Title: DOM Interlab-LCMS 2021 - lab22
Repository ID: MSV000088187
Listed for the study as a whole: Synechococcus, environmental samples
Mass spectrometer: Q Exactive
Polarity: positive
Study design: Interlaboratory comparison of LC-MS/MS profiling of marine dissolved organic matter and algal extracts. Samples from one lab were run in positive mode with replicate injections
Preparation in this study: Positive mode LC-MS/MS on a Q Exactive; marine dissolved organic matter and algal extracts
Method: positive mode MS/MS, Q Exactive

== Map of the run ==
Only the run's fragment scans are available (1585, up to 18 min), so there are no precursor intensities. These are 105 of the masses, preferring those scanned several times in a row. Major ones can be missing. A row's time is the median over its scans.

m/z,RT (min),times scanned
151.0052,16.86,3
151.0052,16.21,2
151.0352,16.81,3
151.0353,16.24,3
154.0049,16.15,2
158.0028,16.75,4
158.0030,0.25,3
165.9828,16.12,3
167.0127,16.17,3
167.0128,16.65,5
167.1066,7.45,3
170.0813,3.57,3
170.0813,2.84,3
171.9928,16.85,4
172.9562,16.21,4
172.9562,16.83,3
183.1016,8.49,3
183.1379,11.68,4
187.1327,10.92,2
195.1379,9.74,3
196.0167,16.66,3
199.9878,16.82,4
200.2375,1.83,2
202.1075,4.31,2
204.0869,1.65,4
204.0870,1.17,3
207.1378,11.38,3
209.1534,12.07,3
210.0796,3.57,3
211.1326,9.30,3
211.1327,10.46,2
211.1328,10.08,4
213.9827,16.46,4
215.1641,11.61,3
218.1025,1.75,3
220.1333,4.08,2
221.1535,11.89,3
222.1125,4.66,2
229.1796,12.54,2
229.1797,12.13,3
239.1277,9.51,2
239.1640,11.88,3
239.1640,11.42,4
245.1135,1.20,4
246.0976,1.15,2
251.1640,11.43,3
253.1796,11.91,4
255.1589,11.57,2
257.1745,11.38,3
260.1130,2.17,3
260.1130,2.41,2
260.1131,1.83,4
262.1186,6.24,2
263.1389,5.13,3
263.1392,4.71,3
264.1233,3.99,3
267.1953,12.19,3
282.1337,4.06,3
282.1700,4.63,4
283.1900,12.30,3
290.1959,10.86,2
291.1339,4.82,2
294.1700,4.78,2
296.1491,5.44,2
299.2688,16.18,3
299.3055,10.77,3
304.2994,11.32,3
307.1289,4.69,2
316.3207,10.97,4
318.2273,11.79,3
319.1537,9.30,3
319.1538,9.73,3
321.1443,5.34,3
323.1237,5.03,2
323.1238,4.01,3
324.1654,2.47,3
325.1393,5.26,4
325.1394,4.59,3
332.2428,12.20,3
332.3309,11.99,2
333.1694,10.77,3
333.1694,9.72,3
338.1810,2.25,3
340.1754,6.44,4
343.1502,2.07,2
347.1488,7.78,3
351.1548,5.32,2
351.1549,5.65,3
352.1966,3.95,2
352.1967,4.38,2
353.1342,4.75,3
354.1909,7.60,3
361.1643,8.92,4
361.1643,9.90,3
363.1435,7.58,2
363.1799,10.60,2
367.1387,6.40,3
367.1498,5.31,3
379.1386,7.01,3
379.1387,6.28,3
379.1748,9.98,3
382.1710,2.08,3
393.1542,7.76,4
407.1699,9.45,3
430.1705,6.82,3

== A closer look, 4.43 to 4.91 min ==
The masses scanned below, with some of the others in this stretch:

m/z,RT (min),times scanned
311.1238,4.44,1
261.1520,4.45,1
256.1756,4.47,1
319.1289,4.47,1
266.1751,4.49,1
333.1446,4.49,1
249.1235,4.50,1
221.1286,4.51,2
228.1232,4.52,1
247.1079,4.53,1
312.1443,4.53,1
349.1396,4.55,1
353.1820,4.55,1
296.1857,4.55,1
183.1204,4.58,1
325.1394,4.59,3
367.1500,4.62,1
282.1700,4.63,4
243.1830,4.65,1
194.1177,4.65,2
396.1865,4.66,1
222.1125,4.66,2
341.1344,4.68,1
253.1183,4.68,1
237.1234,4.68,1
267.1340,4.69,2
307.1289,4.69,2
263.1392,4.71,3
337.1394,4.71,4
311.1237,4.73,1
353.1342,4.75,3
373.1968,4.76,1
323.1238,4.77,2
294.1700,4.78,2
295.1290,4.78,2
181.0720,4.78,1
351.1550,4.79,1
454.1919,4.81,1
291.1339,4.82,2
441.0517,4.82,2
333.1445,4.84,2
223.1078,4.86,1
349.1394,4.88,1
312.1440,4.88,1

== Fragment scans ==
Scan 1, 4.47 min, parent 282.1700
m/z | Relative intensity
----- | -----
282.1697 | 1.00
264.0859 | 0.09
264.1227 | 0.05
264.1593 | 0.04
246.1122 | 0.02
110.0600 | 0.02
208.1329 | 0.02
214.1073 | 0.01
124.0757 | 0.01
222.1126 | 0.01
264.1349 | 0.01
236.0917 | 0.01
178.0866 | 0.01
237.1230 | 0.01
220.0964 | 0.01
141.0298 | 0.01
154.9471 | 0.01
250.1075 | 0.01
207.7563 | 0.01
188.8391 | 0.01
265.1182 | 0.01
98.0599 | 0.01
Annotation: Best ion formula, uncertain: C15H24NO4+.

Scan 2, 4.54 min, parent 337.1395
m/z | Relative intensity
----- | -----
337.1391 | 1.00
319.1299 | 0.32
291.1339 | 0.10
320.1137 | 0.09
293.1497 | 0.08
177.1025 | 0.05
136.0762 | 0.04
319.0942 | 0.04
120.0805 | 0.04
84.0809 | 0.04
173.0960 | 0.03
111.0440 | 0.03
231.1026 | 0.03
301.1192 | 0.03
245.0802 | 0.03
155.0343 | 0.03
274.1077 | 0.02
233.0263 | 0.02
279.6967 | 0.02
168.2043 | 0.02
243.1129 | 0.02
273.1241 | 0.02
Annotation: Ion formula C16H21N2O6+; adduct and structure open.
Assigned peaks: m/z 84.0809 C5H10N+; m/z 111.0440 C6H7O2+; m/z 120.0805 C8H10N+; m/z 136.0762 C8H10NO+; m/z 155.0343 C7H7O4+; m/z 173.0960 C12H13O+; m/z 177.1025 C10H13N2O+; m/z 243.1129 C14H15N2O2+ loss of C2H6O4; m/z 245.0802 C14H13O4+ loss of C2H8N2O2; m/z 273.1241 C15H17N2O3+ loss of CH2O2 + H2O; m/z 274.1077 C15H16NO4+ loss of CH5NO2; m/z 291.1339 C15H19N2O4+ loss of CH2O2; m/z 293.1497 C15H21N2O4+ loss of CO2; m/z 301.1192 C16H17N2O4+ loss of 2 H2O; m/z 319.1299 C16H19N2O5+ loss of H2O; m/z 320.1137 C16H18NO6+ loss of NH3; m/z 337.1391 precursor

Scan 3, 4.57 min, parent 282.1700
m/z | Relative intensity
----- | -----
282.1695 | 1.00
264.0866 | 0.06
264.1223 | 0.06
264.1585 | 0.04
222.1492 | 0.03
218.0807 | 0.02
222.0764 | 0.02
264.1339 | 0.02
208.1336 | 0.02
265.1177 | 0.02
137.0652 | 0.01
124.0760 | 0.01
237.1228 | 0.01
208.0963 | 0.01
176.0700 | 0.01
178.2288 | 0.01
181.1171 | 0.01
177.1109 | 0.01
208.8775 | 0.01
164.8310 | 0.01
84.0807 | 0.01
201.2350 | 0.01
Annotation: Best ion formula, uncertain: C15H24NO4+.

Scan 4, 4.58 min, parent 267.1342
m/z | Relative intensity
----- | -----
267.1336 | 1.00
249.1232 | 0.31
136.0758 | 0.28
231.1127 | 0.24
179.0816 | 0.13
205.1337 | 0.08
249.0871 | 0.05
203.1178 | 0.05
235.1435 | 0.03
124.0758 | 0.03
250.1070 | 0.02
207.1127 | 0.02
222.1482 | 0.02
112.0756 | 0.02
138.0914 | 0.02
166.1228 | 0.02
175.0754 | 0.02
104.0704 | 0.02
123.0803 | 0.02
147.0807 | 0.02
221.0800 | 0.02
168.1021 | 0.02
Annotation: Ion C13H19N2O4+, likely [M+H]+ of C13H18N2O4; structure open.
Assigned peaks: m/z 104.0704 C4H10NO2+; m/z 112.0756 C6H10NO+; m/z 123.0803 C8H11O+; m/z 124.0758 C7H10NO+; m/z 136.0758 C8H10NO+; m/z 138.0914 C8H12NO+; m/z 147.0807 C10H11O+; m/z 166.1228 C10H16NO+; m/z 168.1021 C9H14NO2+ loss of C4H5NO2; m/z 175.0754 C11H11O2+ loss of C2H8N2O2; m/z 179.0816 C9H11N2O2+ loss of C4H8O2; m/z 203.1178 C12H15N2O+ loss of CH2O2 + H2O; m/z 205.1337 C12H17N2O+ loss of CH2O3; m/z 207.1127 C11H15N2O2+ loss of C2H4O2; m/z 221.0800 C12H13O4+ loss of CH6N2; m/z 231.1127 C13H15N2O2+ loss of 2 H2O; m/z 249.1232 C13H17N2O3+ loss of H2O; m/z 250.1070 C13H16NO4+ loss of NH3; m/z 267.1336 precursor
Structure candidates for C13H18N2O4 [M+H]+, most likely first: jenamidine B, CC(=CC(C)O)C1=CC(=O)N2CCCC(=O)C2(O)N1: 0.07; Jenamidine C, CCC=C(CO)C1=CC(=O)N2CCCC(=O)C2(O)N1: 0.06; 2-(4-aminobutanoylamino)-3-(4-hydroxyphenyl)propanoic acid, NCCCC(=O)NC(Cc1ccc(O)cc1)C(=O)O: 0.03; not listed: 0.84

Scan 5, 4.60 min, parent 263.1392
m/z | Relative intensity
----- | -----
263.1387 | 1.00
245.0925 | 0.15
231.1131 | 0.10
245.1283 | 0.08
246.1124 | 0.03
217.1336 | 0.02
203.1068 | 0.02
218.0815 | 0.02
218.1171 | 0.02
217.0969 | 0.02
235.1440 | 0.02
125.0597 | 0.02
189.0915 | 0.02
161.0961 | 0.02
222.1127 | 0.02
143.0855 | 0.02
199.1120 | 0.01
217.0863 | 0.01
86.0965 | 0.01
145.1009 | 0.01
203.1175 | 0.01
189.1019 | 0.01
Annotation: Best ion formula, uncertain: C14H19N2O3+.
Assigned peaks: m/z 86.0965 C5H12N+; m/z 125.0597 C7H9O2+; m/z 143.0855 C11H11+; m/z 145.1009 C11H13+; m/z 161.0961 C11H13O+; m/z 189.0915 C12H13O2+ loss of C2H6N2O; m/z 189.1019 C11H13N2O+ loss of C3H6O2; m/z 203.1068 C13H15O2+ loss of CH4N2O; m/z 203.1175 C12H15N2O+ loss of C2H4O2; m/z 217.0863 C13H13O3+ loss of CH6N2; m/z 217.0969 C12H13N2O2+ loss of C2H6O; m/z 217.1336 C13H17N2O+ loss of CH2O2; m/z 218.0815 C12H12NO3+ loss of C2H7N; m/z 218.1171 C13H16NO2+ loss of CH3NO; m/z 222.1127 C12H16NO3+ loss of C2H3N; m/z 231.1131 C13H15N2O2+ loss of CH4O; m/z 235.1440 C13H19N2O2+ loss of CO; m/z 245.1283 C14H17N2O2+ loss of H2O; m/z 246.1124 C14H16NO3+ loss of NH3; m/z 263.1387 precursor

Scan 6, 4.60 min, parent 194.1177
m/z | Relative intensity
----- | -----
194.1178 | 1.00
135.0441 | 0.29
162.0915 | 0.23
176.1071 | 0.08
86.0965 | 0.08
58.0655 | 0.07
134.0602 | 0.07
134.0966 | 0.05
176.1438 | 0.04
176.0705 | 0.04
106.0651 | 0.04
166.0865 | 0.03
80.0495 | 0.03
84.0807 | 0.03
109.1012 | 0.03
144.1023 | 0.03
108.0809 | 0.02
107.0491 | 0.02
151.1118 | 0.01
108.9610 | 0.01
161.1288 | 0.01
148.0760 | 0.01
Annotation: Ion formula C11H16NO2+; adduct and structure open.
Assigned peaks: m/z 58.0655 C3H8N+; m/z 80.0495 C5H6N+; m/z 84.0807 C5H10N+; m/z 86.0965 C5H12N+; m/z 106.0651 C7H8N+ loss of C4H8O2; m/z 107.0491 C7H7O+ loss of C4H9NO; m/z 108.0809 C7H10N+ loss of C4H6O2; m/z 109.1012 C8H13+ loss of C3H3NO2; m/z 134.0602 C8H8NO+ loss of C3H8O; m/z 134.0966 C9H12N+ loss of C2H4O2; m/z 135.0441 C8H7O2+ loss of C3H9N; m/z 144.1023 C7H14NO2+ loss of C4H2; m/z 151.1118 C10H15O+ loss of HNCO; m/z 162.0915 C10H12NO+ loss of CH4O; m/z 166.0865 C9H12NO2+ loss of C2H4; m/z 176.1071 C11H14NO+ loss of H2O; m/z 194.1178 precursor

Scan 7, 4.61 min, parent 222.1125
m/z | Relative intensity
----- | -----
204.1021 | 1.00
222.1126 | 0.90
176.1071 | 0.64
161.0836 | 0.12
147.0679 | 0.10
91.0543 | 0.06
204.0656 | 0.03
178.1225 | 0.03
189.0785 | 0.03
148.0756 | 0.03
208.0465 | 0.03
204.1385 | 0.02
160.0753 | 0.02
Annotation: Ion C12H16NO3+, likely [M+H]+ of C12H15NO3; structure open.
Assigned peaks: m/z 91.0543 C7H7+; m/z 147.0679 C9H9NO+•; m/z 161.0836 C10H11NO+•; m/z 176.1071 C11H14NO+ loss of CH2O2; m/z 204.1021 C12H14NO2+ loss of H2O; m/z 222.1126 precursor

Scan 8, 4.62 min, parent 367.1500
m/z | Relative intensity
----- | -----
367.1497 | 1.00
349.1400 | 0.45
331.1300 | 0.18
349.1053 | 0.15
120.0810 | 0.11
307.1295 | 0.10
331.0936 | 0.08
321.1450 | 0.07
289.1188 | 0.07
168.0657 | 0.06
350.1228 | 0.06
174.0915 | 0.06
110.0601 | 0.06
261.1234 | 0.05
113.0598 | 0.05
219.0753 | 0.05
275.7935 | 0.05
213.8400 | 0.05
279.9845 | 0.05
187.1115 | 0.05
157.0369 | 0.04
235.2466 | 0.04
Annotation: Ion C17H23N2O7+, likely [M+H]+ of C17H22N2O7; structure open. Likely class: Carboxylic acids and derivatives.
Assigned peaks: m/z 110.0601 C6H8NO+; m/z 113.0598 C6H9O2+; m/z 120.0810 C8H10N+; m/z 168.0657 C8H10NO3+; m/z 174.0915 C11H12NO+; m/z 187.1115 C13H15O+; m/z 261.1234 C14H17N2O3+; m/z 289.1188 C15H17N2O4+ loss of C2H6O3; m/z 307.1295 C15H19N2O5+ loss of C2H4O2; m/z 321.1450 C16H21N2O5+ loss of CH2O2; m/z 331.1300 C17H19N2O5+ loss of 2 H2O; m/z 349.1400 C17H21N2O6+ loss of H2O; m/z 350.1228 C17H20NO7+ loss of NH3; m/z 367.1497 precursor

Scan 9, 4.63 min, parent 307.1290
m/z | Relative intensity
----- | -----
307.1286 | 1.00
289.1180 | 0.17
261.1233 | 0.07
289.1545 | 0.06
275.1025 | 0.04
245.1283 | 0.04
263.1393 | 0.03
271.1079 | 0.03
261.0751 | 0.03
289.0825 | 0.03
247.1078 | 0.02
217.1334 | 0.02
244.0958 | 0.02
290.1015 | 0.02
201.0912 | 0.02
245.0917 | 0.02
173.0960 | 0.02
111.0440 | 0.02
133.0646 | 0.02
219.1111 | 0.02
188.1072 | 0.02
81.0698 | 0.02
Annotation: Ion formula C15H19N2O5+; adduct and structure open.
Assigned peaks: m/z 81.0698 C6H9+; m/z 111.0440 C6H7O2+; m/z 133.0646 C9H9O+; m/z 173.0960 C12H13O+; m/z 188.1072 C12H14NO+; m/z 201.0912 C13H13O2+; m/z 217.1334 C13H17N2O+ loss of C2H2O4; m/z 245.0917 C13H13N2O3+ loss of C2H6O2; m/z 245.1283 C14H17N2O2+ loss of CH2O3; m/z 247.1078 C13H15N2O3+ loss of C2H4O2; m/z 261.0751 C14H13O5+ loss of CH6N2; m/z 261.1233 C14H17N2O3+ loss of CH2O2; m/z 263.1393 C14H19N2O3+ loss of CO2; m/z 271.1079 C15H15N2O3+ loss of 2 H2O; m/z 275.1025 C14H15N2O4+ loss of CH4O; m/z 289.1180 C15H17N2O4+ loss of H2O; m/z 290.1015 C15H16NO5+ loss of NH3; m/z 307.1286 precursor

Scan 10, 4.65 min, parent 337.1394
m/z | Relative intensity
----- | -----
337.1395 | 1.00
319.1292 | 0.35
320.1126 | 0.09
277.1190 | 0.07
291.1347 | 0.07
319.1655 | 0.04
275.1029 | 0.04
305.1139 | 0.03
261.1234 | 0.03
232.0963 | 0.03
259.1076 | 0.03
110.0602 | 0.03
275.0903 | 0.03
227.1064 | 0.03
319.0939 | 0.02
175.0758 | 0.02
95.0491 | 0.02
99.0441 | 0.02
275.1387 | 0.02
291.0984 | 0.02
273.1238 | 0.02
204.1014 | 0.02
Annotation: Ion formula C16H21N2O6+; adduct and structure open.
Assigned peaks: m/z 95.0491 C6H7O+; m/z 99.0441 C5H7O2+; m/z 110.0602 C6H8NO+; m/z 175.0758 C11H11O2+; m/z 204.1014 C12H14NO2+; m/z 227.1064 C15H15O2+; m/z 232.0963 C13H14NO3+; m/z 259.1076 C14H15N2O3+ loss of C2H6O3; m/z 261.1234 C14H17N2O3+ loss of C2H4O3; m/z 273.1238 C15H17N2O3+ loss of CH2O2 + H2O; m/z 275.1029 C14H15N2O4+ loss of C2H6O2; m/z 275.1387 C15H19N2O3+ loss of CH2O3; m/z 277.1190 C14H17N2O4+ loss of C2H4O2; m/z 291.0984 C14H15N2O5+ loss of C2H6O; m/z 291.1347 C15H19N2O4+ loss of CH2O2; m/z 305.1139 C15H17N2O5+ loss of CH4O; m/z 319.1292 C16H19N2O5+ loss of H2O; m/z 320.1126 C16H18NO6+ loss of NH3; m/z 337.1395 precursor

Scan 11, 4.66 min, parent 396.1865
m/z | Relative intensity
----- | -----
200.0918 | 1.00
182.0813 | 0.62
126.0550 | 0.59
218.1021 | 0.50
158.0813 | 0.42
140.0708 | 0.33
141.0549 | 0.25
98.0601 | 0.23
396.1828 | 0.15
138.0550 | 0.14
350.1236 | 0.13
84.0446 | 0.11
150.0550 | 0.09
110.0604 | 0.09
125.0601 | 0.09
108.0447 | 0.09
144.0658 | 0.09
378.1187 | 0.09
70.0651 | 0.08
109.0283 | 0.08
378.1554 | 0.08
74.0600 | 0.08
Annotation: Ion C16H30NO10+, likely [M+H]+ of C16H29NO10; structure open. Likely class: Organooxygen compounds.
Assigned peaks: m/z 70.0651 C4H8N+; m/z 74.0600 C3H8NO+; m/z 84.0446 C4H6NO+; m/z 98.0601 C5H8NO+; m/z 108.0447 C6H6NO+; m/z 109.0283 C6H5O2+; m/z 110.0604 C6H8NO+; m/z 125.0601 C7H9O2+; m/z 126.0550 C6H8NO2+; m/z 138.0550 C7H8NO2+; m/z 140.0708 C7H10NO2+; m/z 141.0549 C7H9O3+; m/z 144.0658 C6H10NO3+; m/z 150.0550 C8H8NO2+; m/z 158.0813 C7H12NO3+; m/z 182.0813 C9H12NO3+; m/z 200.0918 C9H14NO4+; m/z 218.1021 C9H16NO5+; m/z 396.1828 precursor

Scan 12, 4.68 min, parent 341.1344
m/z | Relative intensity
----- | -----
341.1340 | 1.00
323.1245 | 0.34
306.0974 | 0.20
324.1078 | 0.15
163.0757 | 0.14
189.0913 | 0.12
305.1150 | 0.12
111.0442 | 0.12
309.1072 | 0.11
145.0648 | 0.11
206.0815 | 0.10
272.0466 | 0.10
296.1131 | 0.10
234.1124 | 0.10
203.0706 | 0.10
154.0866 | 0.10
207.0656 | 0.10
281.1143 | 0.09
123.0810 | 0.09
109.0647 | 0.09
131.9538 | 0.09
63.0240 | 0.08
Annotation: Best ion formula, uncertain: C15H21N2O7+.
Assigned peaks: m/z 109.0647 C7H9O+; m/z 111.0442 C6H7O2+; m/z 123.0810 C8H11O+; m/z 145.0648 C10H9O+; m/z 154.0866 C8H12NO2+; m/z 163.0757 C10H11O2+; m/z 189.0913 C12H13O2+; m/z 203.0706 C12H11O3+; m/z 206.0815 C11H12NO3+; m/z 207.0656 C11H11O4+; m/z 234.1124 C13H16NO3+; m/z 281.1143 C13H17N2O5+ loss of C2H4O2; m/z 296.1131 C14H18NO6+ loss of CH3NO; m/z 306.0974 C15H16NO6+ loss of H2O + NH3; m/z 309.1072 C14H17N2O6+ loss of CH4O; m/z 323.1245 C15H19N2O6+ loss of H2O; m/z 324.1078 C15H18NO7+ loss of NH3; m/z 341.1340 precursor

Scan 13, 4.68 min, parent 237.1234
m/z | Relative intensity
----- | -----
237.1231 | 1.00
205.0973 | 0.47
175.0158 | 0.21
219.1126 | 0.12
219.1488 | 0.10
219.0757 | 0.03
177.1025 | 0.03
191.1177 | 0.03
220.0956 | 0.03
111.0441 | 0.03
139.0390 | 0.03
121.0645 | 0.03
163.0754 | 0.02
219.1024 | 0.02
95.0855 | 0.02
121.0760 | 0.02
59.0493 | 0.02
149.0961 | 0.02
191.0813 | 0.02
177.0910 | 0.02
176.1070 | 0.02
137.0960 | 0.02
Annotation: Ion C12H17N2O3+, likely [M+H]+ of C12H16N2O3; structure open.
Assigned peaks: m/z 59.0493 C3H7O+; m/z 95.0855 C7H11+; m/z 111.0441 C6H7O2+; m/z 121.0645 C8H9O+; m/z 121.0760 C7H9N2+; m/z 139.0390 C7H7O3+ loss of C5H10N2; m/z 149.0961 C10H13O+ loss of C2H4N2O2; m/z 163.0754 C10H11O2+ loss of C2H6N2O; m/z 176.1070 C11H14NO+ loss of CH3NO2; m/z 177.0910 C11H13O2+ loss of CH4N2O; m/z 177.1025 C10H13N2O+ loss of C2H4O2; m/z 191.0813 C10H11N2O2+ loss of C2H6O; m/z 191.1177 C11H15N2O+ loss of CH2O2; m/z 205.0973 C11H13N2O2+ loss of CH4O; m/z 219.1126 C12H15N2O2+ loss of H2O; m/z 237.1231 precursor

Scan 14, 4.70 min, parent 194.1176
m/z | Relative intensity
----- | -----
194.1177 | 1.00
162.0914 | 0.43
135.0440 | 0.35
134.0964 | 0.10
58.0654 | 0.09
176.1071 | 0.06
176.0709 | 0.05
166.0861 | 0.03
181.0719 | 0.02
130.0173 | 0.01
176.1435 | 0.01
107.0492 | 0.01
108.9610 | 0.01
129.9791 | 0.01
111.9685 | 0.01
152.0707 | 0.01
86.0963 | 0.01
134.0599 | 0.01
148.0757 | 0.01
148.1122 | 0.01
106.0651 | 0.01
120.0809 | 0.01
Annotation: Ion C11H16NO2+, likely [M+H]+ of C11H15NO2; structure open.
Assigned peaks: m/z 58.0654 C3H8N+; m/z 134.0964 C9H12N+ loss of C2H4O2; m/z 135.0440 C8H7O2+ loss of C3H9N; m/z 162.0914 C10H12NO+ loss of CH4O; m/z 166.0861 C9H12NO2+ loss of C2H4; m/z 176.1071 C11H14NO+ loss of H2O; m/z 194.1177 precursor

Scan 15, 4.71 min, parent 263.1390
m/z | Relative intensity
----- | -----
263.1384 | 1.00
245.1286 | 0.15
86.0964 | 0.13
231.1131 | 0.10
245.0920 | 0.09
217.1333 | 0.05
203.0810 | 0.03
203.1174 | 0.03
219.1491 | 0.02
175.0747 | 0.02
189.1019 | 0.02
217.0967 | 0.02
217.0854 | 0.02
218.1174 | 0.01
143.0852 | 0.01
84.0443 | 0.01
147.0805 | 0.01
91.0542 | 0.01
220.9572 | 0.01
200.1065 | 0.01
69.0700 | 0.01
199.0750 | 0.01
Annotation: Best ion formula, uncertain: C14H19N2O3+.
Assigned peaks: m/z 69.0700 C5H9+; m/z 84.0443 C4H6NO+; m/z 86.0964 C5H12N+; m/z 91.0542 C7H7+; m/z 143.0852 C11H11+; m/z 147.0805 C10H11O+; m/z 175.0747 C11H11O2+ loss of C3H8N2O; m/z 189.1019 C11H13N2O+ loss of C3H6O2; m/z 199.0750 C13H11O2+; m/z 200.1065 C13H14NO+ loss of CH5NO2; m/z 203.0810 C11H11N2O2+ loss of C3H8O; m/z 203.1174 C12H15N2O+ loss of C2H4O2; m/z 217.0854 C13H13O3+ loss of CH6N2; m/z 217.0967 C12H13N2O2+ loss of C2H6O; m/z 217.1333 C13H17N2O+ loss of CH2O2; m/z 218.1174 C13H16NO2+ loss of CH3NO; m/z 219.1491 C13H19N2O+ loss of CO2; m/z 231.1131 C13H15N2O2+ loss of CH4O; m/z 245.1286 C14H17N2O2+ loss of H2O; m/z 263.1384 precursor

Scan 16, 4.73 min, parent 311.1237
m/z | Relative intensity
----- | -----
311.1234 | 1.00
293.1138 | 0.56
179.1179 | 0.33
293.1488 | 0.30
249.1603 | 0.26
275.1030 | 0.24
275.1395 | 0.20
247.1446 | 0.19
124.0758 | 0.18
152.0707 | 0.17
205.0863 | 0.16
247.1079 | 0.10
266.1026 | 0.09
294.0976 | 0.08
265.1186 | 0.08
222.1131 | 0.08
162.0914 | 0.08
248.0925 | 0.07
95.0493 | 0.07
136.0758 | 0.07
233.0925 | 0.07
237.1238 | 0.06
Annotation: Ion C14H19N2O6+, likely [M+H]+ of C14H18N2O6; structure open.
Assigned peaks: m/z 95.0493 C6H7O+; m/z 124.0758 C7H10NO+; m/z 136.0758 C8H10NO+; m/z 152.0707 C8H10NO2+; m/z 162.0914 C10H12NO+; m/z 179.1179 C10H15N2O+; m/z 205.0863 C12H13O3+; m/z 222.1131 C12H16NO3+ loss of C2H3NO3; m/z 233.0925 C12H13N2O3+ loss of C2H6O3; m/z 237.1238 C12H17N2O3+ loss of C2H2O3; m/z 247.1079 C13H15N2O3+ loss of CH2O2 + H2O; m/z 248.0925 C13H14NO4+ loss of CH5NO2; m/z 265.1186 C13H17N2O4+ loss of CH2O2; m/z 266.1026 C13H16NO5+ loss of CH3NO; m/z 275.1030 C14H15N2O4+ loss of 2 H2O; m/z 293.1138 C14H17N2O5+ loss of H2O; m/z 294.0976 C14H16NO6+ loss of NH3; m/z 311.1234 precursor
Structure candidates for C14H18N2O6 [M+H]+, most likely first: NC(=O)CCC(NC(Cc1ccc(O)cc1)C(=O)O)C(=O)O: 0.27; O=C(O)CCCCN=CC=C1C=C(C(=O)O)NC(C(=O)O)C1: 0.04; NC(Cc1ccc(O)cc1C(=O)C(N)CCC(=O)O)C(=O)O: 0.04; Glutamyltyrosine, NC(CCC(=O)NC(Cc1ccc(O)cc1)C(=O)O)C(=O)O: 0.03; not listed: 0.62

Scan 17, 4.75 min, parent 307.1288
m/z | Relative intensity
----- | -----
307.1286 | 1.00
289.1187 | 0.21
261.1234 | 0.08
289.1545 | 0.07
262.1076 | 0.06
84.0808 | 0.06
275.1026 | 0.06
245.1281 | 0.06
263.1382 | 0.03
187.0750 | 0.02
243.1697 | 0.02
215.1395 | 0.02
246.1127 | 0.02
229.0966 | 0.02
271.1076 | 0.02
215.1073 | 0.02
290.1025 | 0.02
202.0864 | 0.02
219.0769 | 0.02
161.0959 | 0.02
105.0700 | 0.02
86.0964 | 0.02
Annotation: Ion C15H19N2O5+, likely [M+H]+ of C15H18N2O5; structure open.
Assigned peaks: m/z 84.0808 C5H10N+; m/z 86.0964 C5H12N+; m/z 105.0700 C8H9+; m/z 161.0959 C11H13O+; m/z 187.0750 C12H11O2+; m/z 202.0864 C12H12NO2+; m/z 215.1073 C14H15O2+ loss of CH4N2O3; m/z 219.0769 C11H11N2O3+ loss of C4H8O2; m/z 229.0966 C13H13N2O2+ loss of C2H6O3; m/z 245.1281 C14H17N2O2+ loss of CH2O3; m/z 246.1127 C14H16NO3+ loss of CH3NO2; m/z 261.1234 C14H17N2O3+ loss of CH2O2; m/z 262.1076 C14H16NO4+ loss of CH3NO; m/z 263.1382 C14H19N2O3+ loss of CO2; m/z 271.1076 C15H15N2O3+ loss of 2 H2O; m/z 275.1026 C14H15N2O4+ loss of CH4O; m/z 289.1187 C15H17N2O4+ loss of H2O; m/z 290.1025 C15H16NO5+ loss of NH3; m/z 307.1286 precursor

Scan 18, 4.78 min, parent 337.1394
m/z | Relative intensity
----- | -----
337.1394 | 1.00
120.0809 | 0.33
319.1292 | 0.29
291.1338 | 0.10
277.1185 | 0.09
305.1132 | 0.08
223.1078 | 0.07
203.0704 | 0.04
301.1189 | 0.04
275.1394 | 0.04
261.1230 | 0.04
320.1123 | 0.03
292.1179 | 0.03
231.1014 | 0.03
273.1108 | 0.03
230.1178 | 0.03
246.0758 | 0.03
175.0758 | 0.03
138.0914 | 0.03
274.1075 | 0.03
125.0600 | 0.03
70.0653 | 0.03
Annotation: Ion formula C16H21N2O6+; adduct and structure open.
Assigned peaks: m/z 70.0653 C4H8N+; m/z 120.0809 C8H10N+; m/z 125.0600 C7H9O2+; m/z 138.0914 C8H12NO+; m/z 175.0758 C11H11O2+; m/z 203.0704 C12H11O3+; m/z 223.1078 C11H15N2O3+; m/z 230.1178 C14H16NO2+; m/z 231.1014 C14H15O3+; m/z 246.0758 C13H12NO4+ loss of C3H9NO2; m/z 261.1230 C14H17N2O3+ loss of C2H4O3; m/z 274.1075 C15H16NO4+ loss of CH5NO2; m/z 275.1394 C15H19N2O3+ loss of CH2O3; m/z 277.1185 C14H17N2O4+ loss of C2H4O2; m/z 291.1338 C15H19N2O4+ loss of CH2O2; m/z 292.1179 C15H18NO5+ loss of CH3NO; m/z 301.1189 C16H17N2O4+ loss of 2 H2O; m/z 305.1132 C15H17N2O5+ loss of CH4O; m/z 319.1292 C16H19N2O5+ loss of H2O; m/z 320.1123 C16H18NO6+ loss of NH3; m/z 337.1394 precursor

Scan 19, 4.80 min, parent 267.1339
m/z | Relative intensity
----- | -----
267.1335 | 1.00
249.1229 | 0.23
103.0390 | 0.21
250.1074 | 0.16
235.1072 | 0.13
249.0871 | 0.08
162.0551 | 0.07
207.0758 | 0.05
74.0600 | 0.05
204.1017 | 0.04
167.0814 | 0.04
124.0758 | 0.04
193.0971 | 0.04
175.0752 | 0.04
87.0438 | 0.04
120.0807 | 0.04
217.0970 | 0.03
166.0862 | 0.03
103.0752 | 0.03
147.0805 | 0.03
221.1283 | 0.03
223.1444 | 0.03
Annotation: Ion C13H19N2O4+, likely [M+H]+ of C13H18N2O4; structure open.
Assigned peaks: m/z 74.0600 C3H8NO+; m/z 87.0438 C4H7O2+; m/z 103.0390 C4H7O3+; m/z 103.0752 C5H11O2+; m/z 120.0807 C8H10N+; m/z 124.0758 C7H10NO+; m/z 147.0805 C10H11O+; m/z 162.0551 C9H8NO2+; m/z 166.0862 C9H12NO2+; m/z 167.0814 C8H11N2O2+; m/z 175.0752 C11H11O2+ loss of C2H8N2O2; m/z 193.0971 C10H13N2O2+ loss of C3H6O2; m/z 204.1017 C12H14NO2+ loss of CH5NO2; m/z 207.0758 C10H11N2O3+ loss of C3H8O; m/z 217.0970 C12H13N2O2+; m/z 221.1283 C12H17N2O2+ loss of CH2O2; m/z 223.1444 C12H19N2O2+ loss of CO2; m/z 235.1072 C12H15N2O3+ loss of CH4O; m/z 249.1229 C13H17N2O3+ loss of H2O; m/z 250.1074 C13H16NO4+ loss of NH3; m/z 267.1335 precursor
Structure candidates for C13H18N2O4 [M+H]+, most likely first: H-Thr-Phe-OH, CC(O)C(N)C(=O)NC(Cc1ccccc1)C(=O)O: 0.07; COCC(N)C(=O)NC(Cc1ccccc1)C(=O)O: 0.04; not listed: 0.89

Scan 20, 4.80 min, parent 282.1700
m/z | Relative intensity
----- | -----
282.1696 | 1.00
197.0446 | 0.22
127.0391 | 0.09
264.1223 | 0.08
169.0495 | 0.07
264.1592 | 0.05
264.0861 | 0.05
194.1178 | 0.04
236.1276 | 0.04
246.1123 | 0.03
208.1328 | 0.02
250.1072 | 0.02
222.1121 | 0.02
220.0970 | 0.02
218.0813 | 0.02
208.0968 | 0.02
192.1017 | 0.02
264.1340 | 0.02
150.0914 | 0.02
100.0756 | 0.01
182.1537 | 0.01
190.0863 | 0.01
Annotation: Best ion formula, uncertain: C15H24NO4+.

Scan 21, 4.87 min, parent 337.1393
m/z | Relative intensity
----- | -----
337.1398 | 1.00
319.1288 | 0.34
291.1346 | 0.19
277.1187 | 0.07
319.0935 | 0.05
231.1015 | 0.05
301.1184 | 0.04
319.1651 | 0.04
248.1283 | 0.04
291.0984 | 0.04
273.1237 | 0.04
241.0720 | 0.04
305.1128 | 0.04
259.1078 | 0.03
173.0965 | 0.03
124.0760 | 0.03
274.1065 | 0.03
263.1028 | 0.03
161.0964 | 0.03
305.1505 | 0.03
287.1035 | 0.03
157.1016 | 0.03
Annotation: Ion C16H21N2O6+, likely [M+H]+ of C16H20N2O6; structure open.
Assigned peaks: m/z 124.0760 C7H10NO+; m/z 157.1016 C12H13+; m/z 161.0964 C11H13O+; m/z 173.0965 C12H13O+; m/z 231.1015 C14H15O3+; m/z 248.1283 C14H18NO3+ loss of C2H3NO3; m/z 259.1078 C14H15N2O3+ loss of C2H6O3; m/z 263.1028 C13H15N2O4+ loss of C3H6O2; m/z 273.1237 C15H17N2O3+ loss of CH2O2 + H2O; m/z 274.1065 C15H16NO4+ loss of CH5NO2; m/z 277.1187 C14H17N2O4+ loss of C2H4O2; m/z 287.1035 C15H15N2O4+; m/z 291.0984 C14H15N2O5+ loss of C2H6O; m/z 291.1346 C15H19N2O4+ loss of CH2O2; m/z 301.1184 C16H17N2O4+ loss of 2 H2O; m/z 305.1128 C15H17N2O5+ loss of CH4O; m/z 319.1288 C16H19N2O5+ loss of H2O; m/z 337.1398 precursor
Structure candidates for C16H20N2O6 [M+H]+, most likely first: Pyriferine C, COc1ccc(C)c(C(=O)C2(C)N=C(O)CCC(N)C(=O)O2)c1O: 0.06; 2,3-bis(4-isocyanatobutyl)hexa-2,4-dienedioic acid, O=C=NCCCCC(C=CC(=O)O)=C(CCCCN=C=O)C(=O)O: 0.05; not listed: 0.89

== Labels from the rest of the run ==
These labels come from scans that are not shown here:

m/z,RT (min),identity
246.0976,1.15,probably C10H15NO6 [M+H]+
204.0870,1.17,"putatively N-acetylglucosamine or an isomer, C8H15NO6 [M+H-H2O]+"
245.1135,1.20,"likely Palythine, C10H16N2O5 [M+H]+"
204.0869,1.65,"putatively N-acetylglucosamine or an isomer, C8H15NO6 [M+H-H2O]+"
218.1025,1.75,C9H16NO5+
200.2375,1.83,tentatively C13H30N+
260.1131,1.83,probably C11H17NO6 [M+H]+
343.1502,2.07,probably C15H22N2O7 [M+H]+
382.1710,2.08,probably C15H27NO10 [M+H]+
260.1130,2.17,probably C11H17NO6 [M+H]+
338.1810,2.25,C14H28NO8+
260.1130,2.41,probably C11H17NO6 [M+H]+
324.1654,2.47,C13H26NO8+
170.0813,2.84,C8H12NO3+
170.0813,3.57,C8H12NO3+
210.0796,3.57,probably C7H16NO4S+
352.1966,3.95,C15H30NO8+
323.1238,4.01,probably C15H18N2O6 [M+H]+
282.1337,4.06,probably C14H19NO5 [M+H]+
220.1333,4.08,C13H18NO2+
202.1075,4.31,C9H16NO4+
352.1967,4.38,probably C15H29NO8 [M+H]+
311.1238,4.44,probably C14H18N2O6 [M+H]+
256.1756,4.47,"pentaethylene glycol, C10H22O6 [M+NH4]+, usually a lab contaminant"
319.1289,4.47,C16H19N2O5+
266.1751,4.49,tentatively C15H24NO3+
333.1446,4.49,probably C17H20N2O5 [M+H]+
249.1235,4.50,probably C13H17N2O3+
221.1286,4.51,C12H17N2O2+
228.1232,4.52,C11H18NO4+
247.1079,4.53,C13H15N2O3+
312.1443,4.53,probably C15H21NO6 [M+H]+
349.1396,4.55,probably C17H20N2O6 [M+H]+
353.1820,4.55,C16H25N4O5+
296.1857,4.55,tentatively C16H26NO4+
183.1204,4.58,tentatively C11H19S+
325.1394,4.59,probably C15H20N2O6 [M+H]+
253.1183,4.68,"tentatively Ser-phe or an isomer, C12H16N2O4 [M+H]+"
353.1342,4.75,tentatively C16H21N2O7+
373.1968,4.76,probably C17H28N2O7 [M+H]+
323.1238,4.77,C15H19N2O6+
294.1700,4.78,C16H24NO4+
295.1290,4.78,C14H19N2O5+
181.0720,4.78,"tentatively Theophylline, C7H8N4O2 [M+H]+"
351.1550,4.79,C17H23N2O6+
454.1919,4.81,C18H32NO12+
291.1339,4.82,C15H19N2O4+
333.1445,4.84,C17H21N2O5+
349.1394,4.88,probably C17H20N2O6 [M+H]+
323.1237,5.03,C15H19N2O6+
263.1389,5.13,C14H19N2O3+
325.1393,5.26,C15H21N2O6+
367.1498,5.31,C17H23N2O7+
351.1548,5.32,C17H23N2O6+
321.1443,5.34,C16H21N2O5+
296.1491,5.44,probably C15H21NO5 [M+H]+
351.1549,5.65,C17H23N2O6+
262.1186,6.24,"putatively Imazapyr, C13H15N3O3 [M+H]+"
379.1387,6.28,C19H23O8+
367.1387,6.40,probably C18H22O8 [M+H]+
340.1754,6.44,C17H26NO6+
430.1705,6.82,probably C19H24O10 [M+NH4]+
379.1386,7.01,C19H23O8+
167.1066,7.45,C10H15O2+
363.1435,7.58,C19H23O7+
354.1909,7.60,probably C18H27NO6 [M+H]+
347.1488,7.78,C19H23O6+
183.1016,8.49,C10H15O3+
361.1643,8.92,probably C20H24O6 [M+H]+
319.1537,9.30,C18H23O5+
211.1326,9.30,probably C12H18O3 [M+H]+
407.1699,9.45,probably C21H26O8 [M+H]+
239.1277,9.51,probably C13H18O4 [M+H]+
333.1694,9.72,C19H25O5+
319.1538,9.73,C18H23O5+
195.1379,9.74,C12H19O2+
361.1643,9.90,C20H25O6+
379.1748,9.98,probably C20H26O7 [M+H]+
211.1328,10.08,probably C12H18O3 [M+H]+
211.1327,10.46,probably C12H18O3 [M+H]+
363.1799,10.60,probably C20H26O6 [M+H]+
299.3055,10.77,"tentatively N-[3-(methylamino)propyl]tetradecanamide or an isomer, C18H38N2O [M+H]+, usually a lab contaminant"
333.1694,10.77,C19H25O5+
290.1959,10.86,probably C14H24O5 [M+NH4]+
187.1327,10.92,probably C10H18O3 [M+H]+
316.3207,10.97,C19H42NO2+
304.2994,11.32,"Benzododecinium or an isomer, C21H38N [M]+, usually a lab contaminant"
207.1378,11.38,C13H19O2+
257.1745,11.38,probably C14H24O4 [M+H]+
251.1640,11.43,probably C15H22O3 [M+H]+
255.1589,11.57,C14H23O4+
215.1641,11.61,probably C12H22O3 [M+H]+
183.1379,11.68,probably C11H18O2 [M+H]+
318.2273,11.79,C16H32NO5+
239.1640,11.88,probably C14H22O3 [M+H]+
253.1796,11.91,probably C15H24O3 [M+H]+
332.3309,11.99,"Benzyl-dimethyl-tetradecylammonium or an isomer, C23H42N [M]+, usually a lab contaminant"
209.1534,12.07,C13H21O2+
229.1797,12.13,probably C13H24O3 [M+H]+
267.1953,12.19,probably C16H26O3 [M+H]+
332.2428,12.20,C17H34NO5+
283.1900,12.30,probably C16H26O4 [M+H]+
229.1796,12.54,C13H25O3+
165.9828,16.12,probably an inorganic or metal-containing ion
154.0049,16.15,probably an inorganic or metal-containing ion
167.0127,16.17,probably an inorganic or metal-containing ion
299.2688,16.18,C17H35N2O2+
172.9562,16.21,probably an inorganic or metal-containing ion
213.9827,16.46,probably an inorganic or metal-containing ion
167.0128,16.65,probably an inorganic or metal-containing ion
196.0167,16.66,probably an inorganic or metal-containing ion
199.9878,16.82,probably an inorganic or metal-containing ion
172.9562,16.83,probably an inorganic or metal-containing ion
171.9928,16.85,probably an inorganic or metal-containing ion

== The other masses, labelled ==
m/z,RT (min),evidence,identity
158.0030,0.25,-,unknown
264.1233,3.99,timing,probably [M+H-H2O]+ of the molecule that gives 282.1337 (C14H19NO5)
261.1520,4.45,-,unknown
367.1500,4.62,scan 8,probably C17H22N2O7 [M+H]+
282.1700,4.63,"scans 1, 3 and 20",tentatively C15H24NO4+
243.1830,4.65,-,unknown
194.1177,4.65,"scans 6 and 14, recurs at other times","probably C11H15NO2 [M+H]+ (perhaps background, or a peak's tail)"
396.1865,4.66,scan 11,probably C16H29NO10 [M+H]+
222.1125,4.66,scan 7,probably C12H15NO3 [M+H]+
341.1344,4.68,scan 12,tentatively C15H21N2O7+
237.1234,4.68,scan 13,probably C12H16N2O3 [M+H]+
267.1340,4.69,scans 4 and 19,probably C13H18N2O4 [M+H]+
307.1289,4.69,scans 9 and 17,probably C15H18N2O5 [M+H]+
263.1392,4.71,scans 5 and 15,tentatively C14H19N2O3+
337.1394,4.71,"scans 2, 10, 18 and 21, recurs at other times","probably C16H20N2O6 [M+H]+ (perhaps background, or a peak's tail)"
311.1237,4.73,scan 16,probably C14H18N2O6 [M+H]+
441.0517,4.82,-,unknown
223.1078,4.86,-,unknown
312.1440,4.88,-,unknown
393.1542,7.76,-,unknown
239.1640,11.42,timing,probably [M+H-H2O]+ of the molecule that gives 257.1745 (C14H24O4)
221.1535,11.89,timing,probably [M+H-H2O]+ of the molecule that gives 239.1640 (C14H22O3)
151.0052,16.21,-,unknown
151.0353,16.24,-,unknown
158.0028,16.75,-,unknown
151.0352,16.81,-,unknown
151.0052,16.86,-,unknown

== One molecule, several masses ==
- At 4.06 min, 2 masses probably come from one molecule, C14H19NO5: 282.1337 [M+H]+ and 264.1233 [M+H-H2O]+.
- At 11.38 min, 2 masses probably come from one molecule, C14H24O4: 257.1745 [M+H]+ and 239.1640 [M+H-H2O]+.
- At 11.88 min, 2 masses probably come from one molecule, C14H22O3: 239.1640 [M+H]+ and 221.1535 [M+H-H2O]+.